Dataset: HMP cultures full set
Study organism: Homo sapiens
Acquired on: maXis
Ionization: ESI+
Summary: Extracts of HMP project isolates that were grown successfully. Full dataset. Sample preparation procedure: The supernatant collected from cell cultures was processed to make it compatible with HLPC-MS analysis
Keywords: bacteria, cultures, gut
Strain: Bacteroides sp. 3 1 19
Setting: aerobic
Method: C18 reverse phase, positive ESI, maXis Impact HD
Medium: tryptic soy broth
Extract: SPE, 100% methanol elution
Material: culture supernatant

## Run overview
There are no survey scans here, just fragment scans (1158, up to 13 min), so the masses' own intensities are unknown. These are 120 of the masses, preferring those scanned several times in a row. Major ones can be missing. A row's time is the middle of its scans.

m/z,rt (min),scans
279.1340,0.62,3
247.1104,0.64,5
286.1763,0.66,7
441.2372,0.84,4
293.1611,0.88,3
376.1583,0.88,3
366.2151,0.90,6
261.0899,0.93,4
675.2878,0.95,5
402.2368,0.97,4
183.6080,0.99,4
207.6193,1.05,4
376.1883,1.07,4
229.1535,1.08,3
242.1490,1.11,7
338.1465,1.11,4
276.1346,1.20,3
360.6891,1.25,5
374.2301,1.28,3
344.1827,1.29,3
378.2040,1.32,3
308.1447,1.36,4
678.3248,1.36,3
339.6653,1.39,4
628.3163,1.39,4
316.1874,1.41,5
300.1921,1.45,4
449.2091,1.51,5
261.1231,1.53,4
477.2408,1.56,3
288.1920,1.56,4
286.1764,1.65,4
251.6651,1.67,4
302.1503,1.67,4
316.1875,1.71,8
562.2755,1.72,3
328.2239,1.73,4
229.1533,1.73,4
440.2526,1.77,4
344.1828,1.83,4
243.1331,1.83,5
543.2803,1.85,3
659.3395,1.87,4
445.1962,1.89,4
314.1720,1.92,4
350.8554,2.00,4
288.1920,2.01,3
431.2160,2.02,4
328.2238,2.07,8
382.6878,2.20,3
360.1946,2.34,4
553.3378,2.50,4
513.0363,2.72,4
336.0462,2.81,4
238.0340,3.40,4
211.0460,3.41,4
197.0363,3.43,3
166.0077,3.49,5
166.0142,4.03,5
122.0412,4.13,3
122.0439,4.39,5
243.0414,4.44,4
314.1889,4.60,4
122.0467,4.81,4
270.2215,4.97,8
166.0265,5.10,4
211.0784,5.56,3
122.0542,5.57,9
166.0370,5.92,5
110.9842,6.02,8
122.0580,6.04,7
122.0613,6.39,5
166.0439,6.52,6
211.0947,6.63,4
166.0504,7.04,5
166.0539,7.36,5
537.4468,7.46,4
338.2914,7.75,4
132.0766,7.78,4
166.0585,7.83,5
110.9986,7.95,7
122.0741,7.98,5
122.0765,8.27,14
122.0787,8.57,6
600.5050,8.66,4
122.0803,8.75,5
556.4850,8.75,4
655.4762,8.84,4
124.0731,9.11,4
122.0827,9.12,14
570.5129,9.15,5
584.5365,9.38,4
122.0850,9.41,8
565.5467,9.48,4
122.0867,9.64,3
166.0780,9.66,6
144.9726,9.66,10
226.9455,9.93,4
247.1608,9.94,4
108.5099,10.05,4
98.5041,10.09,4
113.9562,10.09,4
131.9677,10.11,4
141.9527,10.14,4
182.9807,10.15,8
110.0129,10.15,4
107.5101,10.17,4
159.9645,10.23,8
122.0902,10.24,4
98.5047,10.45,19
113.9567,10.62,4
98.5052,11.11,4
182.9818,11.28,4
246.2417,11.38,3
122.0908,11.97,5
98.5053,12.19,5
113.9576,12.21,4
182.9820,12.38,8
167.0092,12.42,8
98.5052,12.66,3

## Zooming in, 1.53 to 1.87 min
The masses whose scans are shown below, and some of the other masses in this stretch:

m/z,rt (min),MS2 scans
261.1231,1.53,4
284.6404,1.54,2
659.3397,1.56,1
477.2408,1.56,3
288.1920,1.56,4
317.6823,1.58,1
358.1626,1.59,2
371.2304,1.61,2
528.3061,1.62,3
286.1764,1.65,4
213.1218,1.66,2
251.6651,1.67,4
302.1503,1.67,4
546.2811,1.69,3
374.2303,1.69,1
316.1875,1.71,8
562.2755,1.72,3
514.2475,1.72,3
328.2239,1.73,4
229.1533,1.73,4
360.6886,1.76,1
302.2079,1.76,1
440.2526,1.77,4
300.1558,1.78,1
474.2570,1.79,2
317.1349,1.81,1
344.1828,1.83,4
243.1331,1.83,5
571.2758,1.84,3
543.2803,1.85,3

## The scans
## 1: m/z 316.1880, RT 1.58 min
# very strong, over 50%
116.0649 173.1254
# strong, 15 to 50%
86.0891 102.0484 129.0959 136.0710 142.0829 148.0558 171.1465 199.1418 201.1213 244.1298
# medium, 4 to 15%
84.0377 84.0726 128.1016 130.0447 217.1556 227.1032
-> The ion is C14H26N3O5+. This scan alone may not settle the call. Some main peaks are unassigned, so the spectrum may be mixed.

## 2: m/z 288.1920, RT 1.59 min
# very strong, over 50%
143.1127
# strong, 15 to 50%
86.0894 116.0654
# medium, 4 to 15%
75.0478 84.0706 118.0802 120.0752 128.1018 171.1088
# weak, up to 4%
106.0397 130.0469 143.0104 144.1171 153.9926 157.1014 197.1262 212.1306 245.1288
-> Ion C13H26N3O4+, likely [M+H]+ of C13H25N3O4; structure open. Some main peaks are unassigned, so the spectrum may be mixed.

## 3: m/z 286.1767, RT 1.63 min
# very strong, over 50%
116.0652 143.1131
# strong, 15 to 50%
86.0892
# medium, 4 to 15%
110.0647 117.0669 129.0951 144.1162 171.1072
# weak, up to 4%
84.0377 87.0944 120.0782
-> Tentative composition C13H24N3O4+. This scan alone may not settle the call. Some main peaks are unassigned, so the spectrum may be mixed.

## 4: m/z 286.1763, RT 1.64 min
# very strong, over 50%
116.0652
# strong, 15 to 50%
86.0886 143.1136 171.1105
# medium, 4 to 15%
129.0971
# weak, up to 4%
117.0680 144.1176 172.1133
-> Ion C13H24N3O4+, likely [M+H]+ of C13H23N3O4; structure open. Some main peaks are unassigned, so the spectrum may be mixed.

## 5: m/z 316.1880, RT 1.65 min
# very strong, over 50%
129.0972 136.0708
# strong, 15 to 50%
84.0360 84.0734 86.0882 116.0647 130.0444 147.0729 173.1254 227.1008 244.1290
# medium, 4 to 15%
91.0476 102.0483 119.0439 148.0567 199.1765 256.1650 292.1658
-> Tentative composition C14H26N3O5+. This scan alone may not settle the call. Some main peaks are unassigned, so the spectrum may be mixed.

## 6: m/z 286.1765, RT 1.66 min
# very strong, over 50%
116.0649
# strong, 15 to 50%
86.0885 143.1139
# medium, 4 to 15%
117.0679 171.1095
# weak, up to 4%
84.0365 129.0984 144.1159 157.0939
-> Ion C13H24N3O4+, likely [M+H]+ of C13H23N3O4; structure open. Some main peaks are unassigned, so the spectrum may be mixed.

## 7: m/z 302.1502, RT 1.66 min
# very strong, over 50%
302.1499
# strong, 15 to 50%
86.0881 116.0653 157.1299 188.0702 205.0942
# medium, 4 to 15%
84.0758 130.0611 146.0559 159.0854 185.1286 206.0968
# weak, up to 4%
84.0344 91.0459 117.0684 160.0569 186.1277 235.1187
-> The ion is C16H20N3O3+. Some main peaks are unassigned, so the spectrum may be mixed.

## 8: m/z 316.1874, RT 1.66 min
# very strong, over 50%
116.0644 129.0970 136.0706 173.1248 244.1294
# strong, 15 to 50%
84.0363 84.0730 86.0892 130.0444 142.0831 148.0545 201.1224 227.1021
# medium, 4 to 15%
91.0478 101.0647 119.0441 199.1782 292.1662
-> Tentative composition C14H26N3O5+. This scan alone may not settle the call. Some main peaks are unassigned, so the spectrum may be mixed.

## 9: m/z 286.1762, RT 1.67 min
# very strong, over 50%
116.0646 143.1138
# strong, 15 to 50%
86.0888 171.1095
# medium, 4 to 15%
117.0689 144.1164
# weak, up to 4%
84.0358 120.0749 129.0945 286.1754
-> Ion C13H24N3O4+, likely [M+H]+ of C13H23N3O4; structure open. Some main peaks are unassigned, so the spectrum may be mixed.

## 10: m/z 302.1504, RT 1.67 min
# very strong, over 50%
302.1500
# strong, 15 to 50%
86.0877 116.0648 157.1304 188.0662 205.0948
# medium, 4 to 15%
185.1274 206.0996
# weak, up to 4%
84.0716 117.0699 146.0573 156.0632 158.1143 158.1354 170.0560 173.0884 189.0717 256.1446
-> The ion is C16H20N3O3+. This scan alone may not settle the call. Some main peaks are unassigned, so the spectrum may be mixed.

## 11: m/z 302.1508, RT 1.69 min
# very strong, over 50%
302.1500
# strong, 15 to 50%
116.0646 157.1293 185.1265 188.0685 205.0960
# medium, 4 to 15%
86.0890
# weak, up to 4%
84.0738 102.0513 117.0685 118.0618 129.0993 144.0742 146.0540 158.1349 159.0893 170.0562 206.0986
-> The ion is C16H20N3O3+. This scan alone may not settle the call.

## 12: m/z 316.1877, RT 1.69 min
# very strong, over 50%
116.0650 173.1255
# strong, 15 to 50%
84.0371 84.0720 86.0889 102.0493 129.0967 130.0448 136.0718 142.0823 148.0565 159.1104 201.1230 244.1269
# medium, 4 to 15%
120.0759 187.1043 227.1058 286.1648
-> Tentative composition C14H26N3O5+. This scan alone may not settle the call. Some main peaks are unassigned, so the spectrum may be mixed.

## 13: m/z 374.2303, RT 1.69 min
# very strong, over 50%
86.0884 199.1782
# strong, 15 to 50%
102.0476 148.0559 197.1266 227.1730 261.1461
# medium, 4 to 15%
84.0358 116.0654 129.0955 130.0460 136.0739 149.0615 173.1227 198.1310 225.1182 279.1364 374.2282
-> Ion C17H32N3O6+, likely [M+H]+ of C17H31N3O6; structure open. Some main peaks are unassigned, so the spectrum may be mixed.

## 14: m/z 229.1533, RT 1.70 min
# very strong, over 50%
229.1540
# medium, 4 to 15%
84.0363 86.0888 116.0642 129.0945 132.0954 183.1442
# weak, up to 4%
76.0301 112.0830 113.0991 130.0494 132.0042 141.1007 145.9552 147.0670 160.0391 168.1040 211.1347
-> Tentative composition C11H21N2O3+. The call may need more than this one scan.

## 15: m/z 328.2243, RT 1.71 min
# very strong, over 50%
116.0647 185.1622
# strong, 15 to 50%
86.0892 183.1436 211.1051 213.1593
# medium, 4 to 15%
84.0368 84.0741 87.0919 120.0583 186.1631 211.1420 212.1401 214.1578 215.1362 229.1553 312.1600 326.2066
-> Tentative composition C16H30N3O4+. This scan alone may not settle the call. Some main peaks are unassigned, so the spectrum may be mixed.

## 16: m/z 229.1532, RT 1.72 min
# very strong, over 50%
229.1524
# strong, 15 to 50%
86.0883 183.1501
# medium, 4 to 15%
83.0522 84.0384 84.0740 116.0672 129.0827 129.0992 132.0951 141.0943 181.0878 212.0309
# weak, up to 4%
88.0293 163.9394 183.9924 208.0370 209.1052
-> Tentative composition C11H21N2O3+. The call may need more than this one scan.

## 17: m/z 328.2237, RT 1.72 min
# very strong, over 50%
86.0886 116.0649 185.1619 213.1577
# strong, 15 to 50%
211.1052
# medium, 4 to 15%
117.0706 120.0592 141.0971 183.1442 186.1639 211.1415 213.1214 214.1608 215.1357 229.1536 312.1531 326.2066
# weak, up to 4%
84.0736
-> Tentative composition C16H30N3O4+. This scan alone may not settle the call. Some main peaks are unassigned, so the spectrum may be mixed.

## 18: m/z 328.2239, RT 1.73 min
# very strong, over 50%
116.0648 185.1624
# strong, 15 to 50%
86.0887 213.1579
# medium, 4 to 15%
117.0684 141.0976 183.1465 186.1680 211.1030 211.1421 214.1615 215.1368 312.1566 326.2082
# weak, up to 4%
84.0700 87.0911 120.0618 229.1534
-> The ion is C16H30N3O4+. This scan alone may not settle the call.

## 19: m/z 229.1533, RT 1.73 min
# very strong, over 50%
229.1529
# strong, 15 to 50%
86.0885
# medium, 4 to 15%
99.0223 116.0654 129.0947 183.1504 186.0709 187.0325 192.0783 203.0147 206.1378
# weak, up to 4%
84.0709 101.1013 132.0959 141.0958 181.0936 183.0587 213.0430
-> Tentative composition C11H21N2O3+. Another ion of the same compound would help confirm this.

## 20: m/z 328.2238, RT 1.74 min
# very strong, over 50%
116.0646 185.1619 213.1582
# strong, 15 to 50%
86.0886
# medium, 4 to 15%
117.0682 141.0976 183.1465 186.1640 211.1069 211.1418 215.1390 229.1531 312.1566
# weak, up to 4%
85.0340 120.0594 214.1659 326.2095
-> The ion is C16H30N3O4+. This scan alone may not settle the call.

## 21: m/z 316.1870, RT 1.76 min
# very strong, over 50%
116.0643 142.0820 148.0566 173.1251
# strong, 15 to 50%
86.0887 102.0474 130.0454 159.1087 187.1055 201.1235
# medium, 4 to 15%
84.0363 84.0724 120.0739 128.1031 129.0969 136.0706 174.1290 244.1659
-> Tentative composition C14H26N3O5+. This scan alone may not settle the call. Some main peaks are unassigned, so the spectrum may be mixed.

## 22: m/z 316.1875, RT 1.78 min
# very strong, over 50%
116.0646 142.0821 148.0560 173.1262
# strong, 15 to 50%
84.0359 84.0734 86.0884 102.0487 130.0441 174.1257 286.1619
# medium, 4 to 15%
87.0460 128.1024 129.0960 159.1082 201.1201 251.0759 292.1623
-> Tentative composition C14H26N3O5+. This scan alone may not settle the call. Some main peaks are unassigned, so the spectrum may be mixed.

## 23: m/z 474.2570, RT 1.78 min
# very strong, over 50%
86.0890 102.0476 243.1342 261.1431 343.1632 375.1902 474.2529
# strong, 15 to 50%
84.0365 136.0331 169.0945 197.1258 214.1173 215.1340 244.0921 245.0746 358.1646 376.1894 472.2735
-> Ion C20H36N5O8+, likely [M+H]+ of C20H35N5O8; structure open. This scan alone may not settle the call. Confidence 0.85.
Assigned peaks: 474.2529 C20H36N5O8+ (precursor); 358.1646 C18H22N4O4+•; 343.1632 C19H23N2O4+; 261.1431 C11H21N2O5+; 244.0921 C9H14N3O5+; 243.1342 C11H19N2O4+; 214.1173 C9H16N3O3+; 197.1258 C8H15N5O+•; 169.0945 C6H11N5O+•

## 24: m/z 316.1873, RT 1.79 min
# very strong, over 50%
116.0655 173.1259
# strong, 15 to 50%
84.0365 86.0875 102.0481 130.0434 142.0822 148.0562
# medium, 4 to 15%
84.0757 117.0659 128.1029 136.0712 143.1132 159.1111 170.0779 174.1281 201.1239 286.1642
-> Ion C14H26N3O5+, likely [M+H]+ of C14H25N3O5; structure open. Some main peaks are unassigned, so the spectrum may be mixed.

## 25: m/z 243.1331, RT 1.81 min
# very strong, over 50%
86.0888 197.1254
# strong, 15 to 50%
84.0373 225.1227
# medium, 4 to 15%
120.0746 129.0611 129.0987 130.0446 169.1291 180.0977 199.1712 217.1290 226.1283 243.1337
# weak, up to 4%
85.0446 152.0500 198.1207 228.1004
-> The ion is C11H19N2O4+. This scan alone may not settle the call.

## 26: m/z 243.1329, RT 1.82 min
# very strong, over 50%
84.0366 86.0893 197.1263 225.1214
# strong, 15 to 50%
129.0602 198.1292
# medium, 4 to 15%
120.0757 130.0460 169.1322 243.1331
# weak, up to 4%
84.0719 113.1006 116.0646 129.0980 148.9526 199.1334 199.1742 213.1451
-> Ion C11H19N2O4+, likely [M+H]+ of C11H18N2O4; structure open. This scan alone may not settle the call. Confidence 0.84.
Possible structures for C11H18N2O4 [M+H]+ (probability): PyroglutamylIsoleucine, CCC(C)C(NC(=O)C1CCC(=O)N1)C(=O)O (0.08); Pyroglutamylleucine, CC(C)CC(NC(=O)C1CCC(=O)N1)C(=O)O (0.04); none of these (0.88)
Assigned peaks: 243.1331 C11H19N2O4+ (precursor); 225.1214 C11H17N2O3+ (loss of H2O); 197.1263 C10H17N2O2+ (loss of CH2O2); 169.1322 C9H17N2O+ (loss of C2H2O3)

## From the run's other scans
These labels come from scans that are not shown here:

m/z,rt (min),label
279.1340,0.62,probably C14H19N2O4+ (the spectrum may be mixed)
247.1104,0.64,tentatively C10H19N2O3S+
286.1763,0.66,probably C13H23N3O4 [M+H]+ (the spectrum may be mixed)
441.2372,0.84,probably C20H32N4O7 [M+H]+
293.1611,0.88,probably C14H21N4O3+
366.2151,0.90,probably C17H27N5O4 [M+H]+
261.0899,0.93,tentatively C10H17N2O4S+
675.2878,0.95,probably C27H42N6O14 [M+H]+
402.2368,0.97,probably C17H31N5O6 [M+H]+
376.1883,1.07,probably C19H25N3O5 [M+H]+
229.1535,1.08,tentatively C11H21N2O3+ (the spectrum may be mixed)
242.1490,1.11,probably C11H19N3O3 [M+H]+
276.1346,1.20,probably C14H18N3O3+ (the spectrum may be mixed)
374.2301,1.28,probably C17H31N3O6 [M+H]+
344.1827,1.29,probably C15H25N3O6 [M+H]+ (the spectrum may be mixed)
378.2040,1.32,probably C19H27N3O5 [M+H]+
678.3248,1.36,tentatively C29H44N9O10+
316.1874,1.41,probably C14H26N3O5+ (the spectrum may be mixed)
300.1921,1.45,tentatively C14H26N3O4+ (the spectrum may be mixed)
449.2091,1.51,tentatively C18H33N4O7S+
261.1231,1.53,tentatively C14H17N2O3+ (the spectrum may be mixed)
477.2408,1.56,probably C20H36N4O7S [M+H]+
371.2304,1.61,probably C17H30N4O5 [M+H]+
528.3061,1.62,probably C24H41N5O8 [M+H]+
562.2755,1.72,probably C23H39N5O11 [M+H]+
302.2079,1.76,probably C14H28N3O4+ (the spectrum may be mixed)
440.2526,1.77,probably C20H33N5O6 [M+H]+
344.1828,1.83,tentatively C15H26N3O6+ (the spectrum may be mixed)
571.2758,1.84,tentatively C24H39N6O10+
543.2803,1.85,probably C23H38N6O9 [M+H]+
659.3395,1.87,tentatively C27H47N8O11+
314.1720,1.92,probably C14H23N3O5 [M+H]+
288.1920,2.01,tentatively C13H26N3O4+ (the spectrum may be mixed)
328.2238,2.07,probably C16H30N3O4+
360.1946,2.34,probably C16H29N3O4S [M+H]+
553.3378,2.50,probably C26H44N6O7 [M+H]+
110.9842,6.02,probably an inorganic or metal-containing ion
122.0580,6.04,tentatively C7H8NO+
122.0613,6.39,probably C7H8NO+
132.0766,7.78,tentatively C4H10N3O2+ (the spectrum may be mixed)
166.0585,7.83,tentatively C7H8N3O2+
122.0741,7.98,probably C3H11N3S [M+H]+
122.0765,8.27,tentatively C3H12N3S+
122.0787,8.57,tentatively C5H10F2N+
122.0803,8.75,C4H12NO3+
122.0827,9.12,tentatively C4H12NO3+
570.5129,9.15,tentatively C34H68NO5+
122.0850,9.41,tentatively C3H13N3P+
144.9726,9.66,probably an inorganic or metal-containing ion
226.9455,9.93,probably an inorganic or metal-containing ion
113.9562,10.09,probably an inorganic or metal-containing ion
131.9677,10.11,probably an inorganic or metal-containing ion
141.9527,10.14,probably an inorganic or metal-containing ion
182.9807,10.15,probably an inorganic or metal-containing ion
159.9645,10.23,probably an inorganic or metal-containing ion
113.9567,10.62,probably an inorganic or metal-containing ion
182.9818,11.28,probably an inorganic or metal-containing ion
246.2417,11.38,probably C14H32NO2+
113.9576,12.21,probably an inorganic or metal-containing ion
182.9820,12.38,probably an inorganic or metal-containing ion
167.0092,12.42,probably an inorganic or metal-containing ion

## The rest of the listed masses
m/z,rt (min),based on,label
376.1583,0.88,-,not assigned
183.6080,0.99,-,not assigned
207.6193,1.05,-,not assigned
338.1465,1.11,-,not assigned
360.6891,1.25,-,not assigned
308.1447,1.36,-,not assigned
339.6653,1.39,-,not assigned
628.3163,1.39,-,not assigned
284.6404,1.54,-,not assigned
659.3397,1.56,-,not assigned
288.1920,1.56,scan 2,probably C13H25N3O4 [M+H]+ (the spectrum may be mixed)
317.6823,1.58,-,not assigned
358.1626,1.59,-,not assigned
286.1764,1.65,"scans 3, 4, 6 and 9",probably C13H23N3O4 [M+H]+ (the spectrum may be mixed)
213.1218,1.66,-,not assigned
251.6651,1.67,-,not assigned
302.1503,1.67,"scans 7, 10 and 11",probably C16H20N3O3+ (the spectrum may be mixed)
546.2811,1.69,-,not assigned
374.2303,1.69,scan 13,probably C17H31N3O6 [M+H]+ (the spectrum may be mixed)
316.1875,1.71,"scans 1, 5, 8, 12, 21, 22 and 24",probably C14H25N3O5 [M+H]+ (the spectrum may be mixed)
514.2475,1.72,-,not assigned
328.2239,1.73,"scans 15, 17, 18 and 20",tentatively C16H30N3O4+ (the spectrum may be mixed)
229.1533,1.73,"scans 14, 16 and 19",tentatively C11H21N2O3+
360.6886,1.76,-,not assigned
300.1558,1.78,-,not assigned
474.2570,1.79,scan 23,probably C20H35N5O8 [M+H]+
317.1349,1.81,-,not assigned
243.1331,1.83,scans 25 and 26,probably C11H18N2O4 [M+H]+
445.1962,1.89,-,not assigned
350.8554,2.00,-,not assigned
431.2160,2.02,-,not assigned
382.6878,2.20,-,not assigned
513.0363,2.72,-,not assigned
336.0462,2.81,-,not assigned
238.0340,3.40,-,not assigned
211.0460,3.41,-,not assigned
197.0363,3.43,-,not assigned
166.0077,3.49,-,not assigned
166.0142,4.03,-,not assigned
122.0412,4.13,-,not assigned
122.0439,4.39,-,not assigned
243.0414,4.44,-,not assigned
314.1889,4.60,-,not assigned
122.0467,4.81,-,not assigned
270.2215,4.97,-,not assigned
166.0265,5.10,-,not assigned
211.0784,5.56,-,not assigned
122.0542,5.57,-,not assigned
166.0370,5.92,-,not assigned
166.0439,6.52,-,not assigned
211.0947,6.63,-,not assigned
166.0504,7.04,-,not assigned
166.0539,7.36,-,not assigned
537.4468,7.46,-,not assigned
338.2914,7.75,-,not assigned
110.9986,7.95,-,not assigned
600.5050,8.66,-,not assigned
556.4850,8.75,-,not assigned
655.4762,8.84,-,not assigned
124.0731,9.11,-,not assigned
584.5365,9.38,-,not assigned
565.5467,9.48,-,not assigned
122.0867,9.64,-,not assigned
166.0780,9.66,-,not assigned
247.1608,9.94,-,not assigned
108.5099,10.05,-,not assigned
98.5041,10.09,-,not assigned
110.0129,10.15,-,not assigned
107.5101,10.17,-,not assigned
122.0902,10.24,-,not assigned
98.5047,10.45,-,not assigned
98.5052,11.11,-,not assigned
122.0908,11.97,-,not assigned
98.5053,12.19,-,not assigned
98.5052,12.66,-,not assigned